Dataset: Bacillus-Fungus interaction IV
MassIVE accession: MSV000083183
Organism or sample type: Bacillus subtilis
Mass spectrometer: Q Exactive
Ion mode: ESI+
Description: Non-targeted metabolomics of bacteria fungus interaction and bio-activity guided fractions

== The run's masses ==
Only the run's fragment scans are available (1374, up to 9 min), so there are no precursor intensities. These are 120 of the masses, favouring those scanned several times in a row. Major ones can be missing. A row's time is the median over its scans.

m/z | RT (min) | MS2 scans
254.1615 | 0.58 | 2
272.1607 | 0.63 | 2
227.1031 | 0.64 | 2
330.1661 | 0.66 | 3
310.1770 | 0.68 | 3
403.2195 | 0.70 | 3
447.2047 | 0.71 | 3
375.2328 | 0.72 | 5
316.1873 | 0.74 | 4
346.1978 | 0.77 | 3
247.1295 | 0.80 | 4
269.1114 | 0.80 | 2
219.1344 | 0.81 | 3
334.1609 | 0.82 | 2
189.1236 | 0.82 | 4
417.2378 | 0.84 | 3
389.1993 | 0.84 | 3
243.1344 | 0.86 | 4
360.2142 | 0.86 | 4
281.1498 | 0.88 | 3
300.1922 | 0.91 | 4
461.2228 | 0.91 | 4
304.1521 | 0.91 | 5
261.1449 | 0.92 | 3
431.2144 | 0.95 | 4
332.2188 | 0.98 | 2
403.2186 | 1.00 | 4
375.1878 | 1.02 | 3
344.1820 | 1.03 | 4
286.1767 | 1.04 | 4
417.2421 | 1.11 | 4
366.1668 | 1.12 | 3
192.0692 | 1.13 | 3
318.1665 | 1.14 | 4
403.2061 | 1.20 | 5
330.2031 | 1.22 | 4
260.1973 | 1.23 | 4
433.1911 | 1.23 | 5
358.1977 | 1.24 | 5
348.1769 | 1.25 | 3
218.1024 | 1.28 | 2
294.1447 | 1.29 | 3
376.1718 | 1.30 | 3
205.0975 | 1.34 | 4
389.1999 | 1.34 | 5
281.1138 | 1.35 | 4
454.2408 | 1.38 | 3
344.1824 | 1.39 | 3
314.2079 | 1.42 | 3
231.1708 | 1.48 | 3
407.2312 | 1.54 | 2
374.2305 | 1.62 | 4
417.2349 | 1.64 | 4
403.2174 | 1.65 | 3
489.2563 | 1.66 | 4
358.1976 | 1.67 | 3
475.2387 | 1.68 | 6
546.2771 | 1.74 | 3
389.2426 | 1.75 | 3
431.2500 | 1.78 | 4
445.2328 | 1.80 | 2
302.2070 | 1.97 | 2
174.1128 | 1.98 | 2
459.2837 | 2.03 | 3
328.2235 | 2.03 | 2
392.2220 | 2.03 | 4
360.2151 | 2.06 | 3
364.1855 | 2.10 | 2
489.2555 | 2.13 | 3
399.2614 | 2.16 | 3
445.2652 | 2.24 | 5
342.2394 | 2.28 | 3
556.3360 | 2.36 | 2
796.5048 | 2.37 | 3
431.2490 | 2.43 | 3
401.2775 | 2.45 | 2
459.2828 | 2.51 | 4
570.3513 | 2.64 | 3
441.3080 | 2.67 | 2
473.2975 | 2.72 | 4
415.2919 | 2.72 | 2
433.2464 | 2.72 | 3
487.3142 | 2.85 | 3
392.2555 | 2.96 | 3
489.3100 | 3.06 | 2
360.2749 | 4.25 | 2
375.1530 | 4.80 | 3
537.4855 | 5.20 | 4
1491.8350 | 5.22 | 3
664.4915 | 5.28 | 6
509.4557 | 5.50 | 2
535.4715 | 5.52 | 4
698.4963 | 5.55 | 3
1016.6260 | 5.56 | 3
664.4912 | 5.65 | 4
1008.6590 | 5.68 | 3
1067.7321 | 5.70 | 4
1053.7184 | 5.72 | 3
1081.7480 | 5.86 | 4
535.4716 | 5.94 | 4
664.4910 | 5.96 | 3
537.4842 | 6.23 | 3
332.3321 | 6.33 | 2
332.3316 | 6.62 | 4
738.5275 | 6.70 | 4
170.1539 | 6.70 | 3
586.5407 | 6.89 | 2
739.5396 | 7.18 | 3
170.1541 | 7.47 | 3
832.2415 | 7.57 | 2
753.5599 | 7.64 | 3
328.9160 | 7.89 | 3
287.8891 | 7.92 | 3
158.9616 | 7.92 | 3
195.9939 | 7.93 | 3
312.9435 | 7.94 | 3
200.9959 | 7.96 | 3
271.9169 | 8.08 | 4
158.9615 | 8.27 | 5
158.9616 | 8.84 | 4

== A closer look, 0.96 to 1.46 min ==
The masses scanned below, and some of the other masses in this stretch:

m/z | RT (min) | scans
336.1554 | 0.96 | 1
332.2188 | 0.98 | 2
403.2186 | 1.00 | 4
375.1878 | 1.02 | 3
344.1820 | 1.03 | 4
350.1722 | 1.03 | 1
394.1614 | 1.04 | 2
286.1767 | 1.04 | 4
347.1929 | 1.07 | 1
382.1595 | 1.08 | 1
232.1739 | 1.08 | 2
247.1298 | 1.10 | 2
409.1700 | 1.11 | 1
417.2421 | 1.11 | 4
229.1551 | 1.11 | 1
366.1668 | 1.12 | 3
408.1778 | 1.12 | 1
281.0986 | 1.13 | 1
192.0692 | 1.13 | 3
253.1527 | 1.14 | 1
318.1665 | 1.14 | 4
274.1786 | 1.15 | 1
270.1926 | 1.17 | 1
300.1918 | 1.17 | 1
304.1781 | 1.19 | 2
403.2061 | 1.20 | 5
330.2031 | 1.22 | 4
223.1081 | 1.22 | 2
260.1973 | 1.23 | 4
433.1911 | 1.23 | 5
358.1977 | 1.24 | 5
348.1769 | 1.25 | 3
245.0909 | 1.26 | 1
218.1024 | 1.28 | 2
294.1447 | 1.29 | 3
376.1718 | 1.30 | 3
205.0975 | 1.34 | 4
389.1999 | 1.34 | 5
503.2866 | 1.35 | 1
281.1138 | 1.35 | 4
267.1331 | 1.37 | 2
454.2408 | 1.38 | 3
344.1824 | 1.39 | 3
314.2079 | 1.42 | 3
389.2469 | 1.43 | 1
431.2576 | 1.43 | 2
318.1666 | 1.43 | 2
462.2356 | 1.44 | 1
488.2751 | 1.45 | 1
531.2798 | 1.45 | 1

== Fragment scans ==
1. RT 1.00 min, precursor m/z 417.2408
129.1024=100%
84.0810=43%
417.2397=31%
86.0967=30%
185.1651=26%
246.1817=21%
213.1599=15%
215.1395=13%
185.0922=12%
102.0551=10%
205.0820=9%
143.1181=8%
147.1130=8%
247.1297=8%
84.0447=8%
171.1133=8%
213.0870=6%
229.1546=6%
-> Low-mass fragments fit 171.1133 C8H15N2O2+, 147.1130 C6H15N2O2+, 143.1181 C7H15N2O+, 129.1024 C6H13N2O+, 102.0551 C4H8NO2+, 86.0967 C5H12N+, 84.0810 C5H10N+, 84.0447 C4H6NO+.

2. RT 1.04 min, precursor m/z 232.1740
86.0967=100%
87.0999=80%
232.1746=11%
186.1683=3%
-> Tentatively H-Ile-Val-OH, CCC(C)C(N)C(=O)NC(C(=O)O)C(C)C or a related isomer (C11H22N2O3, [M+H]+). (p = 0.54) Class: Carboxylic acids and derivatives. The selected precursor is its M+1 isotope peak.

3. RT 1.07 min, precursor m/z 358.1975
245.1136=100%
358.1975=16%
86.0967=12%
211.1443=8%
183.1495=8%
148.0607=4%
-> Tentatively Ile-Pro-Glu, CCC(C)C(N)C(=O)N1CCCC1C(=O)NC(CCC(=O)O)C(=O)O or a related isomer (C16H27N3O6, [M+H]+). (p = 0.53).
Peak assignments:
  358.1975 C16H28N3O6+ (precursor)
  245.1136 C10H17N2O5+
  211.1443 C11H19N2O2+
  183.1495 C10H19N2O+
  86.0967 C5H12N+
Possible structures for C16H27N3O6 [M+H]+ (probability):
  Ile-Pro-Glu, CCC(C)C(N)C(=O)N1CCCC1C(=O)NC(CCC(=O)O)C(=O)O (0.23)
  Leu-Pro-Glu, CC(C)CC(N)C(=O)N1CCCC1C(=O)NC(CCC(=O)O)C(=O)O (0.17)
  other (0.60)

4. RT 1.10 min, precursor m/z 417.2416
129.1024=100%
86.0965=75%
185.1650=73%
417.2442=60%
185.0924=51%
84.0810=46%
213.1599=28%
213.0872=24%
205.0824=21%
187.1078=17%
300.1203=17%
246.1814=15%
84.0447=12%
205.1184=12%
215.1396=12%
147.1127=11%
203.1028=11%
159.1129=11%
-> Low-mass fragments fit 159.1129 C7H15N2O2+, 147.1127 C6H15N2O2+, 129.1024 C6H13N2O+, 86.0965 C5H12N+, 84.0810 C5H10N+, 84.0447 C4H6NO+. Tentative formulas, best first: C20H37N2O5S+ 0.21.

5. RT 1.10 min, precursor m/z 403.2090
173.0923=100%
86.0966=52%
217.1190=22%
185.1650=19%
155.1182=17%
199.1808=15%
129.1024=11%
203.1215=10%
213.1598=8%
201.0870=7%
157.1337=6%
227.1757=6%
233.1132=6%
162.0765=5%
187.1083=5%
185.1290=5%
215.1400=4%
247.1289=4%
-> Low-mass fragments fit 173.0923 C7H13N2O3+, 162.0765 C6H12NO4+, 157.1337 C8H17N2O+, 155.1182 C8H15N2O+, 129.1024 C6H13N2O+, 86.0966 C5H12N+. Tentative formulas, best first: C18H31N2O8+ 0.21.

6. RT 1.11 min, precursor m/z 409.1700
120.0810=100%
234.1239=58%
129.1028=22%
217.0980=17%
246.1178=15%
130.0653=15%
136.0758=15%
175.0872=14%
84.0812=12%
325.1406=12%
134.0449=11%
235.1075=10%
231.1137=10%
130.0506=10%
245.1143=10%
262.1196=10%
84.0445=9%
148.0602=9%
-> Tentatively Asn-Phe-Glu, NC(=O)CC(N)C(=O)NC(Cc1ccccc1)C(=O)NC(CCC(=O)O)C(=O)O or a related isomer (C18H24N4O7, [M+H]+). (p = 0.64). Class: Polypeptides.
Peak assignments:
  325.1406 C15H21N2O6+
  262.1196 C13H16N3O3+
  245.1143 C10H17N2O5+
  235.1075 C12H15N2O3+
  234.1239 C12H16N3O2+
  231.1137 C13H15N2O2+
  217.0980 C12H13N2O2+
  175.0872 C10H11N2O+
  148.0602 C5H10NO4+
  136.0758 C8H10NO+
  134.0449 C4H8NO4+
  130.0653 C9H8N+
  130.0506 C5H8NO3+
  129.1028 C6H13N2O+
  120.0810 C8H10N+
  84.0812 C5H10N+
  84.0445 C4H6NO+

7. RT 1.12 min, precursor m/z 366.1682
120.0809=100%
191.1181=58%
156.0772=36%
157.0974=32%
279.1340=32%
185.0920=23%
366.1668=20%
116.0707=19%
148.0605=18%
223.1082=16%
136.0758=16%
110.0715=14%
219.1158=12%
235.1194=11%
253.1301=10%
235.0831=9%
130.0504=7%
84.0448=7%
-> Ion C17H24N3O6+, likely [M+H]+ of C17H23N3O6; structure open. (p = 0.99).
Peak assignments:
  366.1668 C17H24N3O6+ (precursor)
  279.1340 C14H19N2O4+
  223.1082 C11H15N2O3+
  191.1181 C11H15N2O+
  185.0920 C8H13N2O3+
  157.0974 C7H13N2O2+
  156.0772 C6H10N3O2+
  148.0605 C5H10NO4+
  136.0758 C8H10NO+
  130.0504 C5H8NO3+
  120.0809 C8H10N+
  116.0707 C5H10NO2+
  110.0715 C5H8N3+
  84.0448 C4H6NO+

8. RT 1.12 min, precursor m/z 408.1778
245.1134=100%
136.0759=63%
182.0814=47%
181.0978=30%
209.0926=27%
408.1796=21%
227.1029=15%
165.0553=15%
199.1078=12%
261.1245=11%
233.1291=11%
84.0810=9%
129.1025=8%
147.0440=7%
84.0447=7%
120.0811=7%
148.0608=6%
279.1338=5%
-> Tentative composition C19H26N3O7+. A better scan would help confirm this. (p = 0.69).
Peak assignments:
  408.1796 C19H26N3O7+ (precursor)
  279.1338 C14H19N2O4+
  261.1245 C14H17N2O3+
  245.1134 C10H17N2O5+
  233.1291 C13H17N2O2+
  227.1029 C10H15N2O4+
  209.0926 C10H13N2O3+
  199.1078 C9H15N2O3+
  182.0814 C9H12NO3+
  181.0978 C9H13N2O2+
  165.0553 C9H9O3+
  148.0608 C5H10NO4+
  147.0440 C9H7O2+
  136.0759 C8H10NO+
  129.1025 C6H13N2O+
  120.0811 C8H10N+
  84.0810 C5H10N+
  84.0447 C4H6NO+
Possible structures for C19H25N3O7 [M+H]+ (probability):
  Tyr-Pro-Glu, NC(Cc1ccc(O)cc1)C(=O)N1CCCC1C(=O)NC(CCC(=O)O)C(=O)O (0.48)
  other (0.52)

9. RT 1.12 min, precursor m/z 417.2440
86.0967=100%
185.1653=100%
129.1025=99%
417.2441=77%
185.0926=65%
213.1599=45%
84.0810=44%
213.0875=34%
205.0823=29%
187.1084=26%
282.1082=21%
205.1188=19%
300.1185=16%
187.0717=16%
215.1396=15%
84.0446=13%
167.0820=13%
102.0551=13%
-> Low-mass fragments fit 167.0820 C8H11N2O2+, 129.1025 C6H13N2O+, 102.0551 C4H8NO2+, 86.0967 C5H12N+, 84.0810 C5H10N+, 84.0446 C4H6NO+.

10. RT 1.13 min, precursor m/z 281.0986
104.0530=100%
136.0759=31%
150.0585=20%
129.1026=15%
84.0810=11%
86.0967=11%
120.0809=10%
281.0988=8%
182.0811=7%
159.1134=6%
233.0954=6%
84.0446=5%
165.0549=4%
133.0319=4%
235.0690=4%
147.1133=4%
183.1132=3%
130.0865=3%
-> [M+H]+ of C10H20N2O3S2; probably H-met-met-oh, CSCCC(N)C(=O)NC(CCSC)C(=O)O or a near isomer. (p = 0.74). Class: Carboxylic acids and derivatives.
Peak assignments:
  281.0988 C10H21N2O3S2+ (precursor)
  233.0954 C9H17N2O3S+
  159.1134 C7H15N2O2+
  150.0585 C5H12NO2S+
  136.0759 C8H10NO+
  133.0319 C5H9O2S+
  129.1026 C6H13N2O+
  120.0809 C8H10N+
  104.0530 C4H10NS+
  86.0967 C5H12N+
  84.0810 C5H10N+
  84.0446 C4H6NO+

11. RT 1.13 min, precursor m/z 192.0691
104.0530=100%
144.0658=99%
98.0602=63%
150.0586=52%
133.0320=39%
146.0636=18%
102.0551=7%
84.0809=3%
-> Neutral formula C7H13NO3S ([M+H]+); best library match N-acetyl-dl-methionine, SMILES CSCCC(NC(C)=O)C(=O)O. Could also be CCCC(=O)NC(CS)C(=O)O. Compound class: Carboxylic acids and derivatives.
Peak assignments:
  150.0586 C5H12NO2S+
  146.0636 C6H12NOS+
  144.0658 C6H10NO3+
  133.0320 C5H9O2S+
  104.0530 C4H10NS+
  102.0551 C4H8NO2+
  98.0602 C5H8NO+

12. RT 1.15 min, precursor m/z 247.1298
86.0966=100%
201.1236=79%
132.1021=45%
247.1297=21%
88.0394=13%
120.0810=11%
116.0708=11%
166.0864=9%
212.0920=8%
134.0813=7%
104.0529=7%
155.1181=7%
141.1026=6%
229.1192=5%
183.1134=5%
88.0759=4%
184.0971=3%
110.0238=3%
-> Ion formula C10H19N2O5+; adduct and structure open. Possibly formed in the source. (p = 1.00).
Peak assignments:
  247.1297 C10H19N2O5+ (precursor)
  229.1192 C10H17N2O4+
  212.0920 C10H14NO4+
  201.1236 C9H17N2O3+
  183.1134 C9H15N2O2+
  166.0864 C9H12NO2+
  155.1181 C8H15N2O+
  141.1026 C7H13N2O+
  134.0813 C5H12NO3+
  132.1021 C6H14NO2+
  120.0810 C8H10N+
  116.0708 C5H10NO2+
  88.0394 C3H6NO2+
  86.0966 C5H12N+

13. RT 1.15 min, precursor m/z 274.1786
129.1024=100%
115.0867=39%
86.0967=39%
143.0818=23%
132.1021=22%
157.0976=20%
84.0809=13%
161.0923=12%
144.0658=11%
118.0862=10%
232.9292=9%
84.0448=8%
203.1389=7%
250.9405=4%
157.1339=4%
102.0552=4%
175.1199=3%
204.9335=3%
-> Low-mass fragments fit 157.0976 C7H13N2O2+, 132.1021 C6H14NO2+, 118.0862 C5H12NO2+, 86.0967 C5H12N+, 84.0809 C5H10N+, 84.0448 C4H6NO+.

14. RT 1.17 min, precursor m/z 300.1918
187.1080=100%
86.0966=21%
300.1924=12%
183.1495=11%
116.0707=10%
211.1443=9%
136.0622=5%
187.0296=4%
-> Ion C14H26N3O4+, likely [M+H]+ of C14H25N3O4; structure open. (p = 0.98).
Peak assignments:
  300.1924 C14H26N3O4+ (precursor)
  211.1443 C11H19N2O2+
  187.1080 C8H15N2O3+
  183.1495 C10H19N2O+
  116.0707 C5H10NO2+
  86.0966 C5H12N+

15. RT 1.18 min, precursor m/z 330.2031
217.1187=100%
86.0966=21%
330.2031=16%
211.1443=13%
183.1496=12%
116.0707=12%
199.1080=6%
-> Ion C15H28N3O5+, likely [M+H]+ of C15H27N3O5; structure open. (p = 1.00). Class: Carboxylic acids and derivatives.
Peak assignments:
  330.2031 C15H28N3O5+ (precursor)
  217.1187 C9H17N2O4+
  211.1443 C11H19N2O2+
  199.1080 C9H15N2O3+
  183.1496 C10H19N2O+
  116.0707 C5H10NO2+
  86.0966 C5H12N+

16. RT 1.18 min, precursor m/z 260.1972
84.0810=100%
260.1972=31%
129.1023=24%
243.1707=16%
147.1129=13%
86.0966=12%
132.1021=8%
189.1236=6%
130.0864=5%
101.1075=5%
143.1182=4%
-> [M+H]+, C12H25N3O3, CC(C)CC(NC(=O)C(N)CCCCN)C(=O)O, H-Lys-Leu-OH [level 2] Ambiguous: Lysyl-Isoleucine (CCC(C)C(NC(=O)C(N)CCCCN)C(=O)O) fits too. (Carboxylic acids and derivatives).
Peak assignments:
  260.1972 C12H26N3O3+ (precursor)
  243.1707 C12H23N2O3+
  147.1129 C6H15N2O2+
  132.1021 C6H14NO2+
  130.0864 C6H12NO2+
  129.1023 C6H13N2O+
  101.1075 C5H13N2+
  86.0966 C5H12N+
  84.0810 C5H10N+

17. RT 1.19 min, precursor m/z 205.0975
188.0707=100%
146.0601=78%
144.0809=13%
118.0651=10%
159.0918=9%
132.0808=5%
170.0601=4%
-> Neutral formula C11H12N2O2 ([M+H]+); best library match Tryptophan, SMILES c12ccccc1c(CC(N)C(=O)O)c[nH]2. The spectrum does not separate it from O=C(O)CNCc1c[nH]c2ccccc12. (Indoles and derivatives).
Peak assignments:
  188.0707 C11H10NO2+
  170.0601 C11H8NO+
  159.0918 C10H11N2+
  146.0601 C9H8NO+
  144.0809 C10H10N+
  132.0808 C9H10N+
  118.0651 C8H8N+

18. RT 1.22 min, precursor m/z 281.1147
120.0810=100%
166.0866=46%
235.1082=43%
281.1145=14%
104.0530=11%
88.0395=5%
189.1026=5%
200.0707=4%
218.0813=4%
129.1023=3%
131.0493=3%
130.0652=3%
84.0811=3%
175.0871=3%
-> Level 2: Asp-Phe | C13H16N2O5 | [M+H]+ | c1ccccc1CC(NC(=O)C(N)CC(=O)O)C(=O)O. Belongs to Organic acids and derivatives > Carboxylic acids and derivatives.
Peak assignments:
  281.1145 C13H17N2O5+ (precursor)
  235.1082 C12H15N2O3+
  200.0707 C12H10NO2+
  175.0871 C10H11N2O+
  166.0866 C9H12NO2+ (piece *NC(Cc1ccccc1)C(=O)O)
  131.0493 C9H7O+
  130.0652 C9H8N+
  120.0810 C8H10N+ phenylalanine immonium
  88.0395 C3H6NO2+

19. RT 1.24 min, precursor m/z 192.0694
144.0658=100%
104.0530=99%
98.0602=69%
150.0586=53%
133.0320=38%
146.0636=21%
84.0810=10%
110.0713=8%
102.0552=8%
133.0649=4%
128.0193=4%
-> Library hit: N-acetyl-dl-methionine; C7H13NO3S; [M+H]+; CSCCC(NC(C)=O)C(=O)O. The isomer CCCC(=O)NC(CS)C(=O)O fits about as well. Compound class: Organic acids and derivatives / Carboxylic acids and derivatives.
Peak assignments:
  150.0586 C5H12NO2S+
  146.0636 C6H12NOS+
  144.0658 C6H10NO3+
  133.0320 C5H9O2S+
  104.0530 C4H10NS+
  102.0552 C4H8NO2+
  98.0602 C5H8NO+

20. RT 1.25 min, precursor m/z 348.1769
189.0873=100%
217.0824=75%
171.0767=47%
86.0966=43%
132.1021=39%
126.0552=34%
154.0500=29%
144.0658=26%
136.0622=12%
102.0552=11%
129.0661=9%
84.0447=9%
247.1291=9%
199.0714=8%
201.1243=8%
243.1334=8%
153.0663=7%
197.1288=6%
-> Ion C14H26N3O7+, likely [M+H]+ of C14H25N3O7; structure open. (p = 1.00).
Peak assignments:
  247.1291 C10H19N2O5+
  243.1334 C11H19N2O4+
  217.0824 C8H13N2O5+
  201.1243 C9H17N2O3+
  199.0714 C8H11N2O4+
  197.1288 C10H17N2O2+
  189.0873 C7H13N2O4+
  171.0767 C7H11N2O3+
  154.0500 C7H8NO3+
  153.0663 C7H9N2O2+
  144.0658 C6H10NO3+
  132.1021 C6H14NO2+
  129.0661 C5H9N2O2+
  126.0552 C6H8NO2+
  102.0552 C4H8NO2+
  86.0966 C5H12N+
  84.0447 C4H6NO+

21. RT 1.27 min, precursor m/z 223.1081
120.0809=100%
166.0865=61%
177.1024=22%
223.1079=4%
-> Glycyl-L-phenylalanine, C11H14N2O3, [M+H]+, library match (level 2). SMILES NCC(=O)NC(Cc1ccccc1)C(=O)O. (Organic acids and derivatives / Carboxylic acids and derivatives).
Peak assignments:
  223.1079 C11H15N2O3+ (precursor)
  177.1024 C10H13N2O+
  166.0865 C9H12NO2+ (piece *NC(Cc1ccccc1)C(=O)O)
  120.0809 C8H10N+ phenylalanine immonium

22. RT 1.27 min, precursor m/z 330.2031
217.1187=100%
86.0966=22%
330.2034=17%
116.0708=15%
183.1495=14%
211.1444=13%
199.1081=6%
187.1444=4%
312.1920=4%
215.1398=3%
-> Ion C15H28N3O5+, likely [M+H]+ of C15H27N3O5; structure open. (p = 1.00). Class: Carboxylic acids and derivatives.
Peak assignments:
  330.2034 C15H28N3O5+ (precursor)
  217.1187 C9H17N2O4+
  211.1444 C11H19N2O2+
  199.1081 C9H15N2O3+
  183.1495 C10H19N2O+
  116.0708 C5H10NO2+
  86.0966 C5H12N+

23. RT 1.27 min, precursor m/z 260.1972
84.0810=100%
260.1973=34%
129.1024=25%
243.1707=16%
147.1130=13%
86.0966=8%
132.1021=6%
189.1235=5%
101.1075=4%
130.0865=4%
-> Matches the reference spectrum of H-Lys-Leu-OH. Formula C12H25N3O3, ion [M+H]+, structure C(CC(C)C)(NC(=O)C(N)CCCCN)C(=O)O. The spectrum does not separate it from Lysyl-Isoleucine (CCC(C)C(NC(=O)C(N)CCCCN)C(=O)O). Compound class: Organic acids and derivatives > Carboxylic acids and derivatives.
Peak assignments:
  260.1973 C12H26N3O3+ (precursor)
  243.1707 C12H23N2O3+
  147.1130 C6H15N2O2+
  132.1021 C6H14NO2+
  130.0865 C6H12NO2+
  129.1024 C6H13N2O+
  101.1075 C5H13N2+
  86.0966 C5H12N+
  84.0810 C5H10N+

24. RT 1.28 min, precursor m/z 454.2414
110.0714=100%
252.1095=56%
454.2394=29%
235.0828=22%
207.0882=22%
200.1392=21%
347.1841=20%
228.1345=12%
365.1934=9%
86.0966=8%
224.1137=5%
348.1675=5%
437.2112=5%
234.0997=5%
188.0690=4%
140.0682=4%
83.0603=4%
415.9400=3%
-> Ion C19H32N7O6+, likely [M+H]+ of C19H31N7O6; structure open. (p = 0.97). Class: Polypeptides.
Peak assignments:
  454.2394 C19H32N7O6+ (precursor)
  365.1934 C16H25N6O4+
  348.1675 C16H22N5O4+
  252.1095 C10H14N5O3+
  235.0828 C10H11N4O3+
  234.0997 C10H12N5O2+
  228.1345 C10H18N3O3+
  207.0882 C9H11N4O2+
  200.1392 C9H18N3O2+
  188.0690 C7H6N7+
  110.0714 C5H8N3+
  86.0966 C5H12N+
Possible structures for C19H31N7O6 [M+H]+ (probability):
  CC(C)CC(NC(=O)C(CC(N)=O)NC(=O)C(N)Cc1cnc[nH]1)C(=O)NC(C)C(=O)O (in silico) (0.16)
  CCC(C)C(NC(=O)C(CC(N)=O)NC(=O)C(N)Cc1cnc[nH]1)C(=O)NC(C)C(=O)O (in silico) (0.06)
  other (0.78)

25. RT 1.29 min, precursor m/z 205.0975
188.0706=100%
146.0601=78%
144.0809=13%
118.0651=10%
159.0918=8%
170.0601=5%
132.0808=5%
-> Neutral formula C11H12N2O2 ([M+H]+); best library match Tryptophan, SMILES NC(Cc1c[nH]c2ccccc12)C(=O)O. The isomer O=C(O)CNCc1c[nH]c2ccccc12 fits about as well. Class: Organoheterocyclic compounds > Indoles and derivatives.
Peak assignments:
  188.0706 C11H10NO2+
  170.0601 C11H8NO+
  159.0918 C10H11N2+
  146.0601 C9H8NO+
  144.0809 C10H10N+
  132.0808 C9H10N+
  118.0651 C8H8N+

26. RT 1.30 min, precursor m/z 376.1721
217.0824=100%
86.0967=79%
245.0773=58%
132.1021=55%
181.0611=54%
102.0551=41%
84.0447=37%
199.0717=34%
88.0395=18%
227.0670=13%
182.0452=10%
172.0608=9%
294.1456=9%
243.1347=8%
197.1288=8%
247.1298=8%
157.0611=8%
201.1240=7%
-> Ion C15H26N3O8+, likely [M+H]+ of C15H25N3O8; structure open. (p = 1.00). Class: Polypeptides.
Peak assignments:
  294.1456 C14H20N3O4+
  247.1298 C10H19N2O5+
  245.0773 C9H13N2O6+
  243.1347 C11H19N2O4+
  227.0670 C9H11N2O5+
  217.0824 C8H13N2O5+
  201.1240 C9H17N2O3+
  199.0717 C8H11N2O4+
  197.1288 C10H17N2O2+
  182.0452 C8H8NO4+
  181.0611 C8H9N2O3+
  172.0608 C7H10NO4+
  157.0611 C6H9N2O3+
  132.1021 C6H14NO2+
  102.0551 C4H8NO2+
  88.0395 C3H6NO2+
  86.0967 C5H12N+
  84.0447 C4H6NO+
Possible structures for C15H25N3O8 [M+H]+ (probability):
  Asp-Glu-Leu, CC(C)CC(NC(=O)C(CCC(=O)O)NC(=O)C(N)CC(=O)O)C(=O)O (0.10)
  Asp-Glu-Ile, CCC(C)C(NC(=O)C(CCC(=O)O)NC(=O)C(N)CC(=O)O)C(=O)O (0.07)
  Glu-Asp-Ile, CCC(C)C(NC(=O)C(CC(=O)O)NC(=O)C(N)CCC(=O)O)C(=O)O (0.04)
  other (0.79)

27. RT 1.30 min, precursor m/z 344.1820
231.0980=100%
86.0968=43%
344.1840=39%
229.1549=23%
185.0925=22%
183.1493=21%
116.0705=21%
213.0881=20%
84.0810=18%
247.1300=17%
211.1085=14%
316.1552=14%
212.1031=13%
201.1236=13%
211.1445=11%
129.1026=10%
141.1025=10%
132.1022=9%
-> Ion C15H26N3O6+, likely [M+H]+ of C15H25N3O6; structure open. (p = 0.99).
Peak assignments:
  344.1840 C15H26N3O6+ (precursor)
  247.1300 C10H19N2O5+
  231.0980 C9H15N2O5+
  229.1549 C11H21N2O3+
  213.0881 C9H13N2O4+
  212.1031 C9H14N3O3+
  211.1445 C11H19N2O2+
  211.1085 C10H15N2O3+
  201.1236 C9H17N2O3+
  185.0925 C8H13N2O3+
  183.1493 C10H19N2O+
  141.1025 C7H13N2O+
  132.1022 C6H14NO2+
  129.1026 C6H13N2O+
  116.0705 C5H10NO2+
  86.0968 C5H12N+
  84.0810 C5H10N+

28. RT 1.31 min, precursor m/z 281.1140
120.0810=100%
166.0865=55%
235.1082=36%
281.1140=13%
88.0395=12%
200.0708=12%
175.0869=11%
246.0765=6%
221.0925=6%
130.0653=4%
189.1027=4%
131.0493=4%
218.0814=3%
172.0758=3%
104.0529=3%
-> Level 2: Asp-Phe | C13H16N2O5 | [M+H]+ | NC(CC(=O)O)C(=O)NC(Cc1ccccc1)C(=O)O. Compound class: Organic acids and derivatives > Carboxylic acids and derivatives.
Peak assignments:
  281.1140 C13H17N2O5+ (precursor)
  246.0765 C13H12NO4+
  235.1082 C12H15N2O3+
  221.0925 C11H13N2O3+ (piece *C(N)C(=O)NC(Cc1ccccc1)C(=O)O)
  218.0814 C12H12NO3+
  200.0708 C12H10NO2+
  189.1027 C11H13N2O+
  175.0869 C10H11N2O+
  172.0758 C11H10NO+
  166.0865 C9H12NO2+ (piece *NC(Cc1ccccc1)C(=O)O)
  131.0493 C9H7O+
  130.0653 C9H8N+
  120.0810 C8H10N+ phenylalanine immonium
  88.0395 C3H6NO2+

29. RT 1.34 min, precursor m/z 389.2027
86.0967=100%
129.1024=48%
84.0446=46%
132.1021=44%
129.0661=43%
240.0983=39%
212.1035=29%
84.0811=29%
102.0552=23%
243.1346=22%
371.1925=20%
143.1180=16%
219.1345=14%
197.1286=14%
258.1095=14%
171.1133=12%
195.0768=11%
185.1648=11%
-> Ion C16H29N4O7+, likely [M+H]+ of C16H28N4O7; structure open. (p = 0.96).
Peak assignments:
  371.1925 C16H27N4O6+
  258.1095 C10H16N3O5+
  243.1346 C11H19N2O4+
  240.0983 C10H14N3O4+
  219.1345 C9H19N2O4+
  212.1035 C9H14N3O3+
  197.1286 C10H17N2O2+
  195.0768 C9H11N2O3+
  185.1648 C10H21N2O+
  171.1133 C8H15N2O2+
  143.1180 C7H15N2O+
  132.1021 C6H14NO2+
  129.1024 C6H13N2O+
  129.0661 C5H9N2O2+
  102.0552 C4H8NO2+
  86.0967 C5H12N+
  84.0811 C5H10N+
  84.0446 C4H6NO+
Possible structures for C16H28N4O7 [M+H]+ (probability):
  Gln-Glu-Ile, CCC(C)C(NC(=O)C(CCC(=O)O)NC(=O)C(N)CCC(N)=O)C(=O)O (0.06)
  Glu-Gln-Ile, CCC(C)C(NC(=O)C(CCC(N)=O)NC(=O)C(N)CCC(=O)O)C(=O)O (0.04)
  other (0.90)

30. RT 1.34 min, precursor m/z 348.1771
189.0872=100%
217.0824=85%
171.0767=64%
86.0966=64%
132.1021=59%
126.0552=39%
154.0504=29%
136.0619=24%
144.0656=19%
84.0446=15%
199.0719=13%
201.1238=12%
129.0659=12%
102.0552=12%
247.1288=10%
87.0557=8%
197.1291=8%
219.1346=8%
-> Ion C14H26N3O7+, likely [M+H]+ of C14H25N3O7; structure open. (p = 1.00).
Peak assignments:
  247.1288 C10H19N2O5+
  219.1346 C9H19N2O4+
  217.0824 C8H13N2O5+
  201.1238 C9H17N2O3+
  199.0719 C8H11N2O4+
  197.1291 C10H17N2O2+
  189.0872 C7H13N2O4+
  171.0767 C7H11N2O3+
  154.0504 C7H8NO3+
  144.0656 C6H10NO3+
  132.1021 C6H14NO2+
  129.0659 C5H9N2O2+
  126.0552 C6H8NO2+
  102.0552 C4H8NO2+
  87.0557 C3H7N2O+
  86.0966 C5H12N+
  84.0446 C4H6NO+

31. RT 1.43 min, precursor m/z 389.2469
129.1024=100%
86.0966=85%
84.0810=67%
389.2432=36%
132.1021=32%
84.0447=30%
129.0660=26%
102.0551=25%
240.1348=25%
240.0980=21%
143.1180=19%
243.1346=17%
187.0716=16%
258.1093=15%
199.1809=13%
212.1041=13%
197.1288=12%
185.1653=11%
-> Tentative composition C22H33N2O4+. (p = 0.73).
Peak assignments:
  389.2432 C22H33N2O4+ (precursor)
  243.1346 C11H19N2O4+
  212.1041 C11H16O4+•
  199.1809 C11H23N2O+
  197.1288 C10H17N2O2+
  187.0716 C7H11N2O4+
  185.1653 C10H21N2O+
  143.1180 C7H15N2O+
  132.1021 C6H14NO2+
  129.1024 C6H13N2O+
  129.0660 C5H9N2O2+
  102.0551 C4H8NO2+
  86.0966 C5H12N+
  84.0810 C5H10N+
  84.0447 C4H6NO+

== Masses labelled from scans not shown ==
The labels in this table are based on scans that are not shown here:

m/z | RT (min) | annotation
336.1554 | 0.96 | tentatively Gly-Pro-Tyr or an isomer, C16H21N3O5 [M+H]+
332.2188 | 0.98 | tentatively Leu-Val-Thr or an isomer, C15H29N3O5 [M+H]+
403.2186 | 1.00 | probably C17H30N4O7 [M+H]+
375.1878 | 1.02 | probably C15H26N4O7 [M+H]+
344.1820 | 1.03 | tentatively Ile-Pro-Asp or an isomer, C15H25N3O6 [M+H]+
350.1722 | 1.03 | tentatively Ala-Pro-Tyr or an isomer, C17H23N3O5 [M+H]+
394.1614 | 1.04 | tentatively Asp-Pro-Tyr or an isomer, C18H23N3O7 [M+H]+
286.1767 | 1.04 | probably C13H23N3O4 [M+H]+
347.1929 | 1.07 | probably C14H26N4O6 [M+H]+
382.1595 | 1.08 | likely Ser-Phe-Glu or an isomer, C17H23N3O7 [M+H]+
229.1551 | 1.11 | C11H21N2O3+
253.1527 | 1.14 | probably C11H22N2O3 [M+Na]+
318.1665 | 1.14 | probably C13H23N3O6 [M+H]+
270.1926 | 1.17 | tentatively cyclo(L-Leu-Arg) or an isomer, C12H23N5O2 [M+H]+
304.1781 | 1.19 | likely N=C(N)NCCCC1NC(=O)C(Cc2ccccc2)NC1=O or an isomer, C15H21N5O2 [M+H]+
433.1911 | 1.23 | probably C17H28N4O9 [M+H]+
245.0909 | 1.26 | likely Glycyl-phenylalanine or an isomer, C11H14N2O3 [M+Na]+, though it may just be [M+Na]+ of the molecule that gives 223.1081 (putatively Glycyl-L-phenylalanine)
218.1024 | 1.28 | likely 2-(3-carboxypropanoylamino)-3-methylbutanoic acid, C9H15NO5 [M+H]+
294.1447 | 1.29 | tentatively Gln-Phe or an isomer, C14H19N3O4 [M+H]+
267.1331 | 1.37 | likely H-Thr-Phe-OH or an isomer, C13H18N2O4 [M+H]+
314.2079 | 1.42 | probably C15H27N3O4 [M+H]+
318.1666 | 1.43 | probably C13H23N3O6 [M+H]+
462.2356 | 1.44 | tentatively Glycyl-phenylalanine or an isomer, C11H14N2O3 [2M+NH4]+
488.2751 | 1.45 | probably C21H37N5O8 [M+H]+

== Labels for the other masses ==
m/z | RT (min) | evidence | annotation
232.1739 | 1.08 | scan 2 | perhaps an isotope peak of C11H23N2O3+
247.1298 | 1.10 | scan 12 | C10H19N2O5+
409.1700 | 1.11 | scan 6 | tentatively Asn-Phe-Glu or an isomer, C18H24N4O7 [M+H]+
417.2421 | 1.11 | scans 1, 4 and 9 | unknown
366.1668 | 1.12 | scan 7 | probably C17H23N3O6 [M+H]+
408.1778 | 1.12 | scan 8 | tentatively C19H26N3O7+
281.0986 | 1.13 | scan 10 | likely H-met-met-oh or an isomer, C10H20N2O3S2 [M+H]+
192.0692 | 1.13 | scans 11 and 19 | putatively N-acetyl-dl-methionine or an isomer, C7H13NO3S [M+H]+
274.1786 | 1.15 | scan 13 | unknown
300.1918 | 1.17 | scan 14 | probably C14H25N3O4 [M+H]+
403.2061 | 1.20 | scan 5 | unknown
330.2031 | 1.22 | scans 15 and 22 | probably C15H27N3O5 [M+H]+
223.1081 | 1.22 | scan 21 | putatively Glycyl-L-phenylalanine, C11H14N2O3 [M+H]+
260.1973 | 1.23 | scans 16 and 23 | putatively H-Lys-Leu-OH or an isomer, C12H25N3O3 [M+H]+
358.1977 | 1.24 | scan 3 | tentatively Ile-Pro-Glu or an isomer, C16H27N3O6 [M+H]+
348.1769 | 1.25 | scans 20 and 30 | probably C14H25N3O7 [M+H]+
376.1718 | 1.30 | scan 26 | probably C15H25N3O8 [M+H]+
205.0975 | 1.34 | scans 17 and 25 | putatively Tryptophan or an isomer, C11H12N2O2 [M+H]+
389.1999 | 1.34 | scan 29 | probably C16H28N4O7 [M+H]+
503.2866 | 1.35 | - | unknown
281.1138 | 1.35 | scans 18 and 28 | putatively Asp-Phe, C13H16N2O5 [M+H]+
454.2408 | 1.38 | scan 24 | probably C19H31N7O6 [M+H]+
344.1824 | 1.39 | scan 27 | probably C15H25N3O6 [M+H]+
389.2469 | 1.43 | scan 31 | tentatively C22H33N2O4+
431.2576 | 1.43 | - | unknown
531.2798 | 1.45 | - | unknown